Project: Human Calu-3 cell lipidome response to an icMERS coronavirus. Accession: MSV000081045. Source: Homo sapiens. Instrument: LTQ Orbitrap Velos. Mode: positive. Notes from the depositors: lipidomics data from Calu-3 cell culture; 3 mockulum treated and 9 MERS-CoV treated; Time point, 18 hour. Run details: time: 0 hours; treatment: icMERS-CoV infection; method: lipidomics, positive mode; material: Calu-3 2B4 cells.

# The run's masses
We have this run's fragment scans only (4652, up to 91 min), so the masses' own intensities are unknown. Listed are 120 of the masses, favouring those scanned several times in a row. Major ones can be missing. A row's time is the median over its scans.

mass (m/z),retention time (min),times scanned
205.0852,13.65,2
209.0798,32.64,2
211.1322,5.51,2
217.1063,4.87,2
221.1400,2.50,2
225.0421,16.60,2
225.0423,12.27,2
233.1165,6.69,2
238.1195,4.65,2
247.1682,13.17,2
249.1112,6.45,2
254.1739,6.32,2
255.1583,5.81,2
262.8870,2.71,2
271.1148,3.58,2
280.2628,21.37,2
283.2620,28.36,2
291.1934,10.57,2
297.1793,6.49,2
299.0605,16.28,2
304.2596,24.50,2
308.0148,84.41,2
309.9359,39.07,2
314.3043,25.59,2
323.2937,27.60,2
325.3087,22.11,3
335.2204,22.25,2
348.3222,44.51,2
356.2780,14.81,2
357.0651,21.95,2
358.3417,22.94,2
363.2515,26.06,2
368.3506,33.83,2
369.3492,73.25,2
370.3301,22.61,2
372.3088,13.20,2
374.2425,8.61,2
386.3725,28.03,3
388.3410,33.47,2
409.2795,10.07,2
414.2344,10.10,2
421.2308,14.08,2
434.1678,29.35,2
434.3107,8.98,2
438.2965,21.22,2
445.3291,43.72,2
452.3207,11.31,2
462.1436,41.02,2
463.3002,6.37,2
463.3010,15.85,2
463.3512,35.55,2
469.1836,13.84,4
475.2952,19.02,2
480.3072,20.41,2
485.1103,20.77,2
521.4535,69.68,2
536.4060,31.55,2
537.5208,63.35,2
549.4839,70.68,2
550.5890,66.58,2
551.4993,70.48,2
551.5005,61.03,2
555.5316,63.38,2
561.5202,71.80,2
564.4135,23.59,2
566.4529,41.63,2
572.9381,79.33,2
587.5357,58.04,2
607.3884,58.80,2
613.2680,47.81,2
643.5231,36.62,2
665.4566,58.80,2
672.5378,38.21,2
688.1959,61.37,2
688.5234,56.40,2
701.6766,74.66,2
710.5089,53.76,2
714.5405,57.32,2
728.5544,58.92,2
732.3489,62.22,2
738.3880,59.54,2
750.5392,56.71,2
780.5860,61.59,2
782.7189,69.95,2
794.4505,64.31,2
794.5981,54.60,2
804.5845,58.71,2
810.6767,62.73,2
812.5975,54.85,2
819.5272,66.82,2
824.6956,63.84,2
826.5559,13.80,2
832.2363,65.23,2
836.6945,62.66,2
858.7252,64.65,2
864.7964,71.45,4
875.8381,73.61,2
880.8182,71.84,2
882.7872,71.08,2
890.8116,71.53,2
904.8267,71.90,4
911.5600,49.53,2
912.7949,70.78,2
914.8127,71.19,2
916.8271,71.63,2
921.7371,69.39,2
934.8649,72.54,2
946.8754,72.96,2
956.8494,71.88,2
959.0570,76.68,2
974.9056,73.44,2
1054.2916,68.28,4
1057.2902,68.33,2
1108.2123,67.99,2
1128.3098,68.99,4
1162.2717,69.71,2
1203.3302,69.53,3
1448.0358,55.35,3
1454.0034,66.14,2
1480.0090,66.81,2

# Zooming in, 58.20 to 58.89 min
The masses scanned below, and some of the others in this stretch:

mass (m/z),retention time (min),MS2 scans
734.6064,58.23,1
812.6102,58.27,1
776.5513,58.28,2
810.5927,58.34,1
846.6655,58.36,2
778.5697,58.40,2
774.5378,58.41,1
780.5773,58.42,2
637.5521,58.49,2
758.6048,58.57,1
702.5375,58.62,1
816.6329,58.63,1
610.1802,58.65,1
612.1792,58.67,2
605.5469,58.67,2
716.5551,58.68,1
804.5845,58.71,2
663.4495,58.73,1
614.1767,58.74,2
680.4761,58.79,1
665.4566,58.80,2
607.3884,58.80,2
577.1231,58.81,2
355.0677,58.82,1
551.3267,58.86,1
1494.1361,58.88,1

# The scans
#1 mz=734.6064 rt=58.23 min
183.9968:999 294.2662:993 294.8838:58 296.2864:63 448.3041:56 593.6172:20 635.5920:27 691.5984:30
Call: Tentative composition C41H85NO7P+. This scan alone may not settle the call. Some main peaks are unassigned, so the spectrum may be mixed.

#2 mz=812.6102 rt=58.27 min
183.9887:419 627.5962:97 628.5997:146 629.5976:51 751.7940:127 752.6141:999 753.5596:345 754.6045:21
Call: A weak lead: PC 36:0, C44H88NO8P, [M+Na]+. Estimated probability 0.56.
Peaks:
  752.6141 C41H87NO8P+ (C3HNa lost)
  629.5976 C39H82O3P+

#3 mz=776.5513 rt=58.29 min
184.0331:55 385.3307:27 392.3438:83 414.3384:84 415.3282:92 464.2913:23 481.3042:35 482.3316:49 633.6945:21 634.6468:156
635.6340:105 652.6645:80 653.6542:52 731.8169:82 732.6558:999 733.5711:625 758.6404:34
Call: Composition C45H79NO7P+; not identified further. This scan alone may not settle the call. Some main peaks are unassigned, so the spectrum may be mixed.

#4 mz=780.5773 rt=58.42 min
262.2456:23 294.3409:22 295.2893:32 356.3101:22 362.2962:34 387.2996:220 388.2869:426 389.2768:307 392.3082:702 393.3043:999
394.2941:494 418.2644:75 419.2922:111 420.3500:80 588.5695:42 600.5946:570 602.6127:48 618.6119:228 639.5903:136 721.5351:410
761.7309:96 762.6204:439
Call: Composition C45H81NO7P+; not identified further. What was isolated is the M+2 isotope of that ion.

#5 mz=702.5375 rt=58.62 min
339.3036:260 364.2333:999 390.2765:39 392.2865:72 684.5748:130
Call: Tentative composition C39H77NO7P+. This scan alone may not settle the call.

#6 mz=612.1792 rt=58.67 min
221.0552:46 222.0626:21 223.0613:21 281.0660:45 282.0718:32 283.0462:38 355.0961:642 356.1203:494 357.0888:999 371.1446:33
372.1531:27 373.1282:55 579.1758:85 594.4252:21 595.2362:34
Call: Reads as siloxane background ion. This scan alone may not settle the call. Estimated probability 0.93.

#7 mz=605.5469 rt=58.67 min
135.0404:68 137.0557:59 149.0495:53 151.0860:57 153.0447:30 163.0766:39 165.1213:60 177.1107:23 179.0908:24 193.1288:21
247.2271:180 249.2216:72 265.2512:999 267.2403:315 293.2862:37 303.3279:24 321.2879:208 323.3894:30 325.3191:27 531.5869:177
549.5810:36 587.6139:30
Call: Tentative composition C39H73O4+. Estimated probability 0.58.
Peaks:
  265.2512 C18H33O+
  249.2216 C17H29O+
  247.2271 C14H31O3+

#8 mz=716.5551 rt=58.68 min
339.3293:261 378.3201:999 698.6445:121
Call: Composition C40H79NO7P+; not identified further. This scan alone may not settle the call.

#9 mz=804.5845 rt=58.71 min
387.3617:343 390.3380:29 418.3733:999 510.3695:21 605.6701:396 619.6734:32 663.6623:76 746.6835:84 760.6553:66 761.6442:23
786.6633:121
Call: Composition C47H83NO7P+; not identified further. Estimated probability 0.94. Likely class: Glycerophospholipids. This scan alone may not settle the call.
Peaks:
  387.3617 C27H47O+

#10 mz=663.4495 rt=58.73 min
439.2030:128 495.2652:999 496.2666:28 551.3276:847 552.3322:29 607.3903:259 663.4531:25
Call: Likely Tris(2,4-di-tert-butylphenyl)phosphate, CC(C)(C)c1ccc(OP(=O)(Oc2ccc(C(C)(C)C)cc2C(C)(C)C)Oc2ccc(C(C)(C)C)cc2C(C)(C)C)c(C(C)(C)C)c1 (C42H63O4P, [M+H]+). Estimated probability 0.82. Likely class: Organic phosphoric acids and derivatives.
Chance of each structure for C42H63O4P [M+H]+:
  Tris(2,4-di-tert-butylphenyl)phosphate, CC(C)(C)c1ccc(OP(=O)(Oc2ccc(C(C)(C)C)cc2C(C)(C)C)Oc2ccc(C(C)(C)C)cc2C(C)(C)C)c(C(C)(C)C)c1, p=0.82
  not listed, p=0.18
Peaks:
  663.4531 C42H64O4P+ (precursor)
  607.3903 C38H56O4P+ (C4H8 lost)
  551.3276 C34H48O4P+
  495.2652 C30H40O4P+
  439.2030 C26H32O4P+

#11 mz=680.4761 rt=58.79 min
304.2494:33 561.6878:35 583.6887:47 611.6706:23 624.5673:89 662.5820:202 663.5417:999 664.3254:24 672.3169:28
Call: Tentative composition C42H67NO4P+. This ion alone may not settle the call. Some main peaks are unassigned, so the spectrum may be mixed.

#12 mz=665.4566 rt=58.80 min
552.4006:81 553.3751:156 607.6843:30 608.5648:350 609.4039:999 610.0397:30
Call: Tentatively Tris(2,4-di-tert-butylphenyl)phosphate, CC(C)(C)c1ccc(OP(=O)(Oc2ccc(C(C)(C)C)cc2C(C)(C)C)Oc2ccc(C(C)(C)C)cc2C(C)(C)C)c(C(C)(C)C)c1 (C42H63O4P, [M+H]+). What was isolated is the M+2 isotope of that ion. Estimated probability 0.66.

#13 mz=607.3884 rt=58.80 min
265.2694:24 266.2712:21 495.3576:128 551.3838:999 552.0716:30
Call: Tentative composition C38H56O4P+. This scan alone may not settle the call. Some main peaks are unassigned, so the spectrum may be mixed.

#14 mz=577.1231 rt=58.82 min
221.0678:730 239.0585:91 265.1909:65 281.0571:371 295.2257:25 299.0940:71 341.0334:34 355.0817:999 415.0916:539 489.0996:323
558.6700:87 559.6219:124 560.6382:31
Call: Reads as siloxane background ion. This scan alone may not settle the call. Estimated probability 0.93.

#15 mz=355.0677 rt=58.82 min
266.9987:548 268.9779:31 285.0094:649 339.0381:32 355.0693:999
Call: Reads as siloxane background ion. Estimated probability 0.95.

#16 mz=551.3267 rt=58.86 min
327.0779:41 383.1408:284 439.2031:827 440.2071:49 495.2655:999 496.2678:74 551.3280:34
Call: Tentatively bis(2,4-ditert-butylphenyl) phenyl phosphate, CC(C)(C)c1ccc(OP(=O)(Oc2ccccc2)Oc2ccc(C(C)(C)C)cc2C(C)(C)C)c(C(C)(C)C)c1 (C34H47O4P, [M+H]+). Estimated probability 0.55. Likely class: Organic phosphoric acids and derivatives.
Chance of each structure for C34H47O4P [M+H]+:
  bis(2,4-ditert-butylphenyl) phenyl phosphate, CC(C)(C)c1ccc(OP(=O)(Oc2ccccc2)Oc2ccc(C(C)(C)C)cc2C(C)(C)C)c(C(C)(C)C)c1, p=0.55
  not listed, p=0.45
Peaks:
  551.3280 C34H48O4P+ (precursor)
  495.2655 C30H40O4P+ (C4H8 lost)
  439.2031 C26H32O4P+
  383.1408 C22H24O4P+
  327.0779 C18H16O4P+

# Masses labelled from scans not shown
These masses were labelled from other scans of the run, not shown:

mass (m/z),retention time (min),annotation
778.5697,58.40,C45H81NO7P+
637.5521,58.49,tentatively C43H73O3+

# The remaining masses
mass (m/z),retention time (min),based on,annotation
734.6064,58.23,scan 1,tentatively C41H85NO7P+ (the spectrum may be mixed)
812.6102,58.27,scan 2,"tentatively PC 36:0, C44H88NO8P [M+Na]+"
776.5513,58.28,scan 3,probably C45H79NO7P+ (the spectrum may be mixed)
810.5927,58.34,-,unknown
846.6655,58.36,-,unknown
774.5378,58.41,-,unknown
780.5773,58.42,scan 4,perhaps an isotope peak of C45H81NO7P+
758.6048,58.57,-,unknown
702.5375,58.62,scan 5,tentatively C39H77NO7P+
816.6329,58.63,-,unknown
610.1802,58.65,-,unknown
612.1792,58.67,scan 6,probably a siloxane background ion
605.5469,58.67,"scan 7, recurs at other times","tentatively C39H73O4+ (perhaps background, or a peak's tail)"
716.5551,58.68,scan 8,probably C40H79NO7P+
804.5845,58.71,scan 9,probably C47H83NO7P+
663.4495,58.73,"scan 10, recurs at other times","likely Tris(2,4-di-tert-butylphenyl)phosphate, C42H63O4P [M+H]+, usually a lab contaminant (perhaps background, or a peak's tail)"
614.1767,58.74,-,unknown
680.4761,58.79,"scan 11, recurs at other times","tentatively C42H67NO4P+ (the spectrum may be mixed) (perhaps background, or a peak's tail)"
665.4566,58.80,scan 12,perhaps an isotope peak of C42H64O4P+
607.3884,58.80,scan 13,tentatively C38H56O4P+ (the spectrum may be mixed)
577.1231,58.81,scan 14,probably a siloxane background ion
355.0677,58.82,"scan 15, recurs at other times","probably a siloxane background ion (perhaps background, or a peak's tail)"
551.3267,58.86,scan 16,"tentatively bis(2,4-ditert-butylphenyl) phenyl phosphate, C34H47O4P [M+H]+, usually a lab contaminant"
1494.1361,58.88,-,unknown